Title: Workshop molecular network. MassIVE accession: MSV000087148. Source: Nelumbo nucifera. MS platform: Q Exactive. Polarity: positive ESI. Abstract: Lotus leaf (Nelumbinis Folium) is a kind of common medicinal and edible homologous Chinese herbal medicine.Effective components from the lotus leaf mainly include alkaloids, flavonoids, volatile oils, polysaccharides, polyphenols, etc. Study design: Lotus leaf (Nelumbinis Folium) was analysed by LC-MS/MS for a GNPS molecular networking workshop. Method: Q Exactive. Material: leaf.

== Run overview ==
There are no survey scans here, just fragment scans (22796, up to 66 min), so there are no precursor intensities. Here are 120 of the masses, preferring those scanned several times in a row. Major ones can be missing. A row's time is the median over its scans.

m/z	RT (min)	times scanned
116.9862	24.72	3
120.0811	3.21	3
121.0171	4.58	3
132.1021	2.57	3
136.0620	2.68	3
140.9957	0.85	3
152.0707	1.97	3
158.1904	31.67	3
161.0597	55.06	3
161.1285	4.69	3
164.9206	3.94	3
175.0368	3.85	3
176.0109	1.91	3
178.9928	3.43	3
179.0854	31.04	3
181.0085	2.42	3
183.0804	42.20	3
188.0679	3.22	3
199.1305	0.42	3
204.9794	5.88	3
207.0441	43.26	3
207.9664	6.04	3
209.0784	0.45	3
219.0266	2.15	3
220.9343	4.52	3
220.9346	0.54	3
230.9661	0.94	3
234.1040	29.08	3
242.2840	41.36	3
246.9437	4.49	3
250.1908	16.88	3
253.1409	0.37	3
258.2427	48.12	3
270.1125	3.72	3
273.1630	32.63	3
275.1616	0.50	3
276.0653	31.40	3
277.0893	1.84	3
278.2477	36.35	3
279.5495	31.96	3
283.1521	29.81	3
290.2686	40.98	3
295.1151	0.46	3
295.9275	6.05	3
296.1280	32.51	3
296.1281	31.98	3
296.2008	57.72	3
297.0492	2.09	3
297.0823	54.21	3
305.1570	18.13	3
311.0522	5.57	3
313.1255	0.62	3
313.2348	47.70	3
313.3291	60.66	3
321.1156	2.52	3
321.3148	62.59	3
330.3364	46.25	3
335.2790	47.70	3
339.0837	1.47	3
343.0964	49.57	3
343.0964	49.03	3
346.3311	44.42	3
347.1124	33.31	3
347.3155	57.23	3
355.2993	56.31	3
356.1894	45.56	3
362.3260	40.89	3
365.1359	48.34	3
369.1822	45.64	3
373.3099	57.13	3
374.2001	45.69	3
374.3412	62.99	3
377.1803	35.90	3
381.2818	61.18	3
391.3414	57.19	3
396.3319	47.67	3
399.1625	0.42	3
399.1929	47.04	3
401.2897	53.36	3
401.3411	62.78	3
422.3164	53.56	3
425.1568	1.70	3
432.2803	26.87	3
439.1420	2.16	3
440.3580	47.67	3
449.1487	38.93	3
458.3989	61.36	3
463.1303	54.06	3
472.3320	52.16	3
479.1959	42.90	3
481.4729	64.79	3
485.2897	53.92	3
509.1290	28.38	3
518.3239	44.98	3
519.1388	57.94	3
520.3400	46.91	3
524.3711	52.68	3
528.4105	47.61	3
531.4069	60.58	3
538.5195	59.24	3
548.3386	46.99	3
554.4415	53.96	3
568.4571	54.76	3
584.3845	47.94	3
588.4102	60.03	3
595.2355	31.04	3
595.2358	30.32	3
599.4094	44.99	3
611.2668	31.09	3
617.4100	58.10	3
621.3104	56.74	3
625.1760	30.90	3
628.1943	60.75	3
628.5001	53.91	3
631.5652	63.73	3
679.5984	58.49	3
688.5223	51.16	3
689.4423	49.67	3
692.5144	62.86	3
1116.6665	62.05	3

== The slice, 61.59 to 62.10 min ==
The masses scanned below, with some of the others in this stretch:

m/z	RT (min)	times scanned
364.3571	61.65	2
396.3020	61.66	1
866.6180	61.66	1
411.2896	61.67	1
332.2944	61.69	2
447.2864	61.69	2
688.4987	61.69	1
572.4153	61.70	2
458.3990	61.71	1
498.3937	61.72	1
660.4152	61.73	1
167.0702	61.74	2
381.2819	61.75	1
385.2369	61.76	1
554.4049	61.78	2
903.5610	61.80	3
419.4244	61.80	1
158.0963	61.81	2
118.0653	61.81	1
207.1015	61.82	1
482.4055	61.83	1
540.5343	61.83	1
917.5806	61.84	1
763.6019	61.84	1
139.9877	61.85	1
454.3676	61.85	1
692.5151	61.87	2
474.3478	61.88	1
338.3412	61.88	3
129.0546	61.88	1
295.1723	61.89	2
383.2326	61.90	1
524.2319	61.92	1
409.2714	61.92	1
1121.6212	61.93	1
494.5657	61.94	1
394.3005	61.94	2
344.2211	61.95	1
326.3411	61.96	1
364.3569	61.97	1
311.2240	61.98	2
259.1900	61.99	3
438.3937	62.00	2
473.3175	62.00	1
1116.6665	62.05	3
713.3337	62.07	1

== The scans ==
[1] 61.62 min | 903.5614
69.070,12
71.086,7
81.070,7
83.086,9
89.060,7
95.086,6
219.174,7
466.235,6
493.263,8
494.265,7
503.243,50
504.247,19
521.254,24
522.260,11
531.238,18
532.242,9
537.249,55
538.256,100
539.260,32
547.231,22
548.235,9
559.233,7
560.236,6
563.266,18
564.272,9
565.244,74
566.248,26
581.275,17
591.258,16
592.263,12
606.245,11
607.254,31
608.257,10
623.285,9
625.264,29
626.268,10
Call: [M+H]+ of C55H74N4O7; a weak lead is C=Cc1c(C)c2cc3nc(c4c5nc(cc6[nH]c(cc1[nH]2)c(C)c6CC)C(C)=C5C(=O)OC4(O)C(=O)OC)C(CCC(=O)OCC=C(C)CCCC(C)CCCC(C)CCCC(C)C)C3C or something close to it. Likely class: Tetrapyrroles and derivatives.
Peaks: 69.070 C5H9+; 71.086 C5H11+; 81.070 C6H9+; 83.086 C6H11+; 95.086 C7H11+; 219.174 C15H23O+; 466.235 C26H32N3O5+; 493.263 C36H33N2+; 494.265 C28H36N3O5+; 522.260 C29H36N3O6+; 537.249 C32H33N4O4+; 538.256 C29H36N3O7+; 547.231 C30H33N3O7+•; 559.233 C34H31N4O4+; 563.266 C34H35N4O4+; 564.272 C31H38N3O7+; 565.244 C33H33N4O5+; 581.275 C34H37N4O5+; 623.285 C36H39N4O6+

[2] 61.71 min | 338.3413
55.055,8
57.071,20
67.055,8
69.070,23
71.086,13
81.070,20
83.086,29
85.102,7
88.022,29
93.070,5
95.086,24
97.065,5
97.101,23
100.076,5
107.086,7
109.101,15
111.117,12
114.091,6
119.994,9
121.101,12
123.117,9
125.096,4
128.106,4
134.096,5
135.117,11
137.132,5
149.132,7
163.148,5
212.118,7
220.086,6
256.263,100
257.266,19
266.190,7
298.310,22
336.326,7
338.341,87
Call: Likely formula C22H43NO ([M+H]+, ion C22H44NO+).
Peaks: 55.055 C4H7+; 57.071 C4H9+; 67.055 C5H7+; 69.070 C5H9+; 71.086 C5H11+; 81.070 C6H9+; 83.086 C6H11+; 85.102 C6H13+; 93.070 C7H9+; 95.086 C7H11+; 97.065 C6H9O+; 97.101 C7H13+; 100.076 C5H10NO+; 107.086 C8H11+; 109.101 C8H13+; 111.117 C8H15+; 114.091 C6H12NO+; 121.101 C9H13+; 123.117 C9H15+; 125.096 C8H13O+; 128.106 C7H14NO+; 135.117 C10H15+; 137.132 C10H17+; 149.132 C11H17+; 163.148 C12H19+; 256.263 C16H34NO+ loss of C6H10; 338.341 C22H44NO+ (precursor)

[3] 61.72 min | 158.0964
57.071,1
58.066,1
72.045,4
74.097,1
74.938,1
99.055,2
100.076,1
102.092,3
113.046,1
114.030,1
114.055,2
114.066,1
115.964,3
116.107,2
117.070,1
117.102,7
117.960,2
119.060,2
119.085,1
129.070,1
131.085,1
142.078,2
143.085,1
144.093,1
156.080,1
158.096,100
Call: Best ion formula, uncertain: C11H12N+. This spectrum alone may not be enough to confirm it.

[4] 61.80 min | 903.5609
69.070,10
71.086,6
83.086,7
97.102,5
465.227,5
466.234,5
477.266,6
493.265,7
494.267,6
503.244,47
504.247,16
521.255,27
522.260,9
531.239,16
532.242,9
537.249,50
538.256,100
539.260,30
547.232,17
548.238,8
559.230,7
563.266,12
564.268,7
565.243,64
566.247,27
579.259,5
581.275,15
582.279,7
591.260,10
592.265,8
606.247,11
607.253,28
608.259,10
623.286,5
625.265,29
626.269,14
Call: [M+H]+ of C55H74N4O7; a weak lead is C=Cc1c(C)c2cc3nc(c4c5nc(cc6[nH]c(cc1[nH]2)c(C)c6CC)C(C)=C5C(=O)OC4(O)C(=O)OC)C(CCC(=O)OCC=C(C)CCCC(C)CCCC(C)CCCC(C)C)C3C or something close to it.
Peaks: 69.070 C5H9+; 71.086 C5H11+; 83.086 C6H11+; 97.102 C7H13+; 465.227 C28H33O6+; 466.234 C26H32N3O5+; 477.266 C31H33N4O+; 537.249 C32H33N4O4+; 538.256 C29H36N3O7+; 547.232 C30H33N3O7+•; 563.266 C34H35N4O4+; 579.259 C34H35N4O5+; 581.275 C34H37N4O5+; 591.260 C35H35N4O5+; 623.286 C36H39N4O6+; 625.265 C35H37N4O7+

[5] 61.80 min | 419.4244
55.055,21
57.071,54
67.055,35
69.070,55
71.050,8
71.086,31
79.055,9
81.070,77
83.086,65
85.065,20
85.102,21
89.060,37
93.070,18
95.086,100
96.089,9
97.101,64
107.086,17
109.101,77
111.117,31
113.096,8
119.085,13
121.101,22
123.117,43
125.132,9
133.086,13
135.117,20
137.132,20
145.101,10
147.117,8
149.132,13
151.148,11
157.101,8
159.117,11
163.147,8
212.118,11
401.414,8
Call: Ion formula C29H55O+; adduct and structure open.
Peaks: 55.055 C4H7+; 57.071 C4H9+; 67.055 C5H7+; 69.070 C5H9+; 71.050 C4H7O+; 71.086 C5H11+; 79.055 C6H7+; 81.070 C6H9+; 83.086 C6H11+; 85.065 C5H9O+; 85.102 C6H13+; 93.070 C7H9+; 95.086 C7H11+; 97.101 C7H13+; 107.086 C8H11+; 109.101 C8H13+; 111.117 C8H15+; 113.096 C7H13O+; 119.085 C9H11+; 121.101 C9H13+; 123.117 C9H15+; 125.132 C9H17+; 135.117 C10H15+; 137.132 C10H17+; 147.117 C11H15+; 149.132 C11H17+; 151.148 C11H19+; 163.147 C12H19+; 401.414 C29H53+ loss of H2O

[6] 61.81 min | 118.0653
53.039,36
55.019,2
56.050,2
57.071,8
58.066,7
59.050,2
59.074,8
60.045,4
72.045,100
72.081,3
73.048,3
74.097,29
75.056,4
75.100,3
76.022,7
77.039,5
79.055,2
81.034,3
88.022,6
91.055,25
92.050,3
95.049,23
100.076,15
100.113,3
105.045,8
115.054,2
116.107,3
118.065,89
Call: Ion formula C8H8N+; adduct and structure open.

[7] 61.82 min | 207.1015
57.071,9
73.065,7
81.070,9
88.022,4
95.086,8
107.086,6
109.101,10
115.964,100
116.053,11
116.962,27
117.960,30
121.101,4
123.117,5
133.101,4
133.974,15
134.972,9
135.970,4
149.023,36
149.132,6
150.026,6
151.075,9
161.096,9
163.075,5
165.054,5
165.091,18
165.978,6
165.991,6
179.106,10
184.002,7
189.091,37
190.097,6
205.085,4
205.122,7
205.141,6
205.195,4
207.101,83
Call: Ion formula C12H15O3+; adduct and structure open.

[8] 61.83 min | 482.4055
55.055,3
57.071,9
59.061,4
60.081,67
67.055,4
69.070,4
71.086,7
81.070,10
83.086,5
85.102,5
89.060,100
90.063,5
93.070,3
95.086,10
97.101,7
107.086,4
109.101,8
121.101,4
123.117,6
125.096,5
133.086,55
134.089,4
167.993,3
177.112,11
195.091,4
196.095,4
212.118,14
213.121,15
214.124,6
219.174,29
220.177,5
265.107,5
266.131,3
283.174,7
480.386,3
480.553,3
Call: Ion formula C25H56NO7+; adduct and structure open. Likely class: Organooxygen compounds. A better scan would help confirm this.
Peaks: 57.071 C4H9+; 69.070 C5H9+; 71.086 C5H11+; 81.070 C6H9+; 83.086 C6H11+; 85.102 C6H13+; 95.086 C7H11+; 97.101 C7H13+; 107.086 C8H11+; 109.101 C8H13+; 121.101 C9H13+; 123.117 C9H15+; 125.096 C8H13O+; 219.174 C15H23O+

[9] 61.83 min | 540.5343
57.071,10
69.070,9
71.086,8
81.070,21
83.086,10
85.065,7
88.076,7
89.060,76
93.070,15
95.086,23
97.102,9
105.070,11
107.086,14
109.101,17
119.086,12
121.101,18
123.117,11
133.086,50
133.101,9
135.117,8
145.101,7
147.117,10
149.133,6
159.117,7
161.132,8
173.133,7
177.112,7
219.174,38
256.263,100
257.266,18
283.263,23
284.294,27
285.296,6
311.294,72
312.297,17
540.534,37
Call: Best ion formula, uncertain: C34H70NO3+.
Peaks: 57.071 C4H9+; 69.070 C5H9+; 71.086 C5H11+; 81.070 C6H9+; 83.086 C6H11+; 85.065 C5H9O+; 93.070 C7H9+; 95.086 C7H11+; 97.102 C7H13+; 105.070 C8H9+; 107.086 C8H11+; 109.101 C8H13+; 119.086 C9H11+; 121.101 C9H13+; 123.117 C9H15+; 133.101 C10H13+; 135.117 C10H15+; 145.101 C11H13+; 147.117 C11H15+; 149.133 C11H17+; 159.117 C12H15+; 161.132 C12H17+; 173.133 C13H17+; 219.174 C15H23O+; 256.263 C16H34NO+; 283.263 C18H35O2+; 284.294 C18H38NO+; 311.294 C20H39O2+; 540.534 C34H70NO3+ (precursor)

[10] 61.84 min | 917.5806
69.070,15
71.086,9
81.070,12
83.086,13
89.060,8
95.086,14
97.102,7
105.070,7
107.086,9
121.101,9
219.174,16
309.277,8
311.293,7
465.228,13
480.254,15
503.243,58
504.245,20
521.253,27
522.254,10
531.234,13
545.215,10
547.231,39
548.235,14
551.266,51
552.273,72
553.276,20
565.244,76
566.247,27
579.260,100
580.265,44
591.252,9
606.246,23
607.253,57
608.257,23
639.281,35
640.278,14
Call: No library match. No confident formula. Low-mass fragments fit 121.101 C9H13+, 107.086 C8H11+, 105.070 C8H9+, 97.102 C7H13+, 95.086 C7H11+, 89.060 C4H9O2+, 83.086 C6H11+, 81.070 C6H9+, 71.086 C5H11+.

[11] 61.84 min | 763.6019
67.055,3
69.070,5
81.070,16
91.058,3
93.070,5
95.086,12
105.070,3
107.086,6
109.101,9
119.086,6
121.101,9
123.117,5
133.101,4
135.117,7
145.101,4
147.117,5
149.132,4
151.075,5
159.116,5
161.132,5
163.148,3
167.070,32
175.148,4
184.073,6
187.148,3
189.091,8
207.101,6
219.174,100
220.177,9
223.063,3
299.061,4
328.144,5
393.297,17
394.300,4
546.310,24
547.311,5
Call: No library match. No confident formula. Low-mass fragments fit 147.117 C11H15+, 135.117 C10H15+, 123.117 C9H15+, 121.101 C9H13+, 119.086 C9H11+, 109.101 C8H13+, 107.086 C8H11+, 95.086 C7H11+, 81.070 C6H9+.

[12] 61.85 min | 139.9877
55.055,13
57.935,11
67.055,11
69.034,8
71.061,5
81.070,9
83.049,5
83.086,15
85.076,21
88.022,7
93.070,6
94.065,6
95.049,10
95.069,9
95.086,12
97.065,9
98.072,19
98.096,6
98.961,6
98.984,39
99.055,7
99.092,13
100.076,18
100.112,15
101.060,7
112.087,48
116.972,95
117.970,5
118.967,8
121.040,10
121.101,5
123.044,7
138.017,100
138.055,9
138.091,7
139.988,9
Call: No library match. No confident formula.

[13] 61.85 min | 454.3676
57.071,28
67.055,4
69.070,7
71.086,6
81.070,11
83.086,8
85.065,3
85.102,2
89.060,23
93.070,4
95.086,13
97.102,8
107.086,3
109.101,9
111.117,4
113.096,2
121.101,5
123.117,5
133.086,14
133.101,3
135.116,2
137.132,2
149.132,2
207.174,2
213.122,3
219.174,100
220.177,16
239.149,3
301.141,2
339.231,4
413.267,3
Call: Best ion formula, uncertain: C30H48NO2+.
Peaks: 57.071 C4H9+; 69.070 C5H9+; 71.086 C5H11+; 81.070 C6H9+; 83.086 C6H11+; 95.086 C7H11+; 97.102 C7H13+; 109.101 C8H13+; 111.117 C8H15+; 121.101 C9H13+; 123.117 C9H15+; 219.174 C15H23O+

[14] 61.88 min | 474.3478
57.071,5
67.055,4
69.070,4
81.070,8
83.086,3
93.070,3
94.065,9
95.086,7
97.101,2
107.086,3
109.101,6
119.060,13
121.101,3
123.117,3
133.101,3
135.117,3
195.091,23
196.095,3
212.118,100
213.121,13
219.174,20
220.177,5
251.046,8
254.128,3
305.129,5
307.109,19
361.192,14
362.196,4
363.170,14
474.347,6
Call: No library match. Tentative formulas, best first: C31H44N3O+ 0.20. Low-mass fragments fit 119.060 C7H7N2+, 109.101 C8H13+, 95.086 C7H11+, 94.065 C6H8N+, 81.070 C6H9+.

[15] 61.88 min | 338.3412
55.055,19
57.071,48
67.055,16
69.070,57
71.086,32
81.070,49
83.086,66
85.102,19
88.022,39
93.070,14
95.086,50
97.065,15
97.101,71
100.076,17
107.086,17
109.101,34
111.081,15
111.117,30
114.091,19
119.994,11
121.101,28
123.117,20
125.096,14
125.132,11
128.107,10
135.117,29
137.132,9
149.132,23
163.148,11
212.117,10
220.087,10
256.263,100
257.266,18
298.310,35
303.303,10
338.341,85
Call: Likely formula C22H43NO ([M+H]+, ion C22H44NO+).
Peaks: 55.055 C4H7+; 57.071 C4H9+; 67.055 C5H7+; 69.070 C5H9+; 71.086 C5H11+; 81.070 C6H9+; 83.086 C6H11+; 85.102 C6H13+; 93.070 C7H9+; 95.086 C7H11+; 97.065 C6H9O+; 97.101 C7H13+; 100.076 C5H10NO+; 107.086 C8H11+; 109.101 C8H13+; 111.081 C7H11O+; 111.117 C8H15+; 114.091 C6H12NO+; 121.101 C9H13+; 123.117 C9H15+; 125.096 C8H13O+; 125.132 C9H17+; 128.107 C7H14NO+; 135.117 C10H15+; 137.132 C10H17+; 149.132 C11H17+; 163.148 C12H19+; 256.263 C16H34NO+ loss of C6H10; 338.341 C22H44NO+ (precursor)

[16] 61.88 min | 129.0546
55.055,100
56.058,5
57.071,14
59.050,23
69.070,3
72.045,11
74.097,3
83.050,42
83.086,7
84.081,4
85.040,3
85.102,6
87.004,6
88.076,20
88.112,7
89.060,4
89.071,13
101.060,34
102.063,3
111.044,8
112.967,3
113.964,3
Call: Likely formula C6H8O3 ([M+H]+, ion C6H9O3+).
Ranked candidates for C6H8O3 [M+H]+: Oxepane-2,7-dione, O=C1CCCCC(=O)O1, p=0.14; other, p=0.86
Peaks: 55.055 C4H7+ loss of C2H2O3; 57.071 C4H9+ loss of C2O3; 59.050 C3H7O+ loss of C3H2O2; 83.050 C5H7O+ loss of CH2O2; 101.060 C5H9O2+ loss of CO; 111.044 C6H7O2+ loss of H2O

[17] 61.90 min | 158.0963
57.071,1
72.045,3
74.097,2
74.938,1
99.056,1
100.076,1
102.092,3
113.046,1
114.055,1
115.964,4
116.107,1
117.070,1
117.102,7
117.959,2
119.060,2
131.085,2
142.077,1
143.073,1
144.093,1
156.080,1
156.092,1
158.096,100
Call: Best ion formula, uncertain: C11H12N+. This spectrum alone may not be enough to confirm it.

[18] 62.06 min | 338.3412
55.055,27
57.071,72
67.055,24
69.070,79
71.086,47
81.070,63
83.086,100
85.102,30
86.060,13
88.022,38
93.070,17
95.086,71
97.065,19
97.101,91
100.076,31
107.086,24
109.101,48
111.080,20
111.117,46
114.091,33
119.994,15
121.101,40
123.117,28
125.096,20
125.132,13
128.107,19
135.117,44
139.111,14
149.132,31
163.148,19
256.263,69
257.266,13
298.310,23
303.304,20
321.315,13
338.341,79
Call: Likely the lipid FA 22:1 amide (C22H43NO, [M+H]+).
Peaks: 55.055 C4H7+; 57.071 C4H9+; 67.055 C5H7+; 69.070 C5H9+; 71.086 C5H11+; 81.070 C6H9+; 83.086 C6H11+; 85.102 C6H13+; 86.060 C4H8NO+; 93.070 C7H9+; 95.086 C7H11+; 97.065 C6H9O+; 97.101 C7H13+; 100.076 C5H10NO+; 107.086 C8H11+; 109.101 C8H13+; 111.080 C7H11O+; 111.117 C8H15+; 114.091 C6H12NO+; 121.101 C9H13+; 123.117 C9H15+; 125.096 C8H13O+; 125.132 C9H17+; 128.107 C7H14NO+; 135.117 C10H15+; 139.111 C9H15O+; 149.132 C11H17+; 163.148 C12H19+; 256.263 C16H34NO+ loss of C6H10; 321.315 C22H41O+ loss of NH3; 338.341 C22H44NO+ (precursor)

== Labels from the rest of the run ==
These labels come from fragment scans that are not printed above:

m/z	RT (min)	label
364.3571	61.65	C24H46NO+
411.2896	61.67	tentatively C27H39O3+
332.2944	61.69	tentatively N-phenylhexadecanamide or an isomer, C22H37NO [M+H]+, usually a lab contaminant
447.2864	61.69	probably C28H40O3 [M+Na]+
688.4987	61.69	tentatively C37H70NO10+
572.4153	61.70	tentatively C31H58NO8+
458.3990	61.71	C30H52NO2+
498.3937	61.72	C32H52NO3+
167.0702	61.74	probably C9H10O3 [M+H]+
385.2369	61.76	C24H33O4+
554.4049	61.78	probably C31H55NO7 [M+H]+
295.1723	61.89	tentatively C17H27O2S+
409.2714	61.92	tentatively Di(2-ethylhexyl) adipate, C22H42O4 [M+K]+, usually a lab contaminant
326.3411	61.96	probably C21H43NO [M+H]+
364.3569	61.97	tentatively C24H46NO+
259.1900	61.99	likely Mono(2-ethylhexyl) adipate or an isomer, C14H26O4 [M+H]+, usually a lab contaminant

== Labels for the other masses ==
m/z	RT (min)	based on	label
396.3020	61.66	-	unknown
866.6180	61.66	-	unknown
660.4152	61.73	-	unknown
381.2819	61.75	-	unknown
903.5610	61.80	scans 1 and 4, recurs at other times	tentatively C=Cc1c(C)c2cc3nc(c4c5nc(cc6[nH]c(cc1[nH]2)c(C)c6CC)C(C)=C5C(=O)OC4(O)C(=O)OC)C(CCC(=O)OCC=C(C)CCCC(C)CCCC(C)CCCC(C)C)C3C or an isomer, C55H74N4O7 [M+H]+ (perhaps background, or a peak's tail)
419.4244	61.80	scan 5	C29H55O+
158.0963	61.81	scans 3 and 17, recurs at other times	tentatively C11H12N+ (perhaps background, or a peak's tail)
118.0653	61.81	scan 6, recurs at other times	probably C8H8N+ (perhaps background, or a peak's tail)
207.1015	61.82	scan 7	probably C12H15O3+
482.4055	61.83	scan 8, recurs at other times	probably C25H56NO7+ (perhaps background, or a peak's tail)
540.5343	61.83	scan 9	tentatively C34H70NO3+
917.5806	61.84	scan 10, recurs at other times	unknown (perhaps background, or a peak's tail)
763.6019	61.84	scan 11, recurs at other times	unknown (perhaps background, or a peak's tail)
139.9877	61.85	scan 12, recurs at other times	unknown (perhaps background, or a peak's tail)
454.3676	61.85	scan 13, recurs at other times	tentatively C30H48NO2+ (perhaps background, or a peak's tail)
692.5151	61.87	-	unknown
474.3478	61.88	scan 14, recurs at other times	unknown (perhaps background, or a peak's tail)
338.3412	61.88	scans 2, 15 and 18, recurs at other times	likely FA 22:1 amide, C22H43NO [M+H]+, usually a lab contaminant (perhaps background, or a peak's tail)
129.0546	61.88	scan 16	probably C6H8O3 [M+H]+
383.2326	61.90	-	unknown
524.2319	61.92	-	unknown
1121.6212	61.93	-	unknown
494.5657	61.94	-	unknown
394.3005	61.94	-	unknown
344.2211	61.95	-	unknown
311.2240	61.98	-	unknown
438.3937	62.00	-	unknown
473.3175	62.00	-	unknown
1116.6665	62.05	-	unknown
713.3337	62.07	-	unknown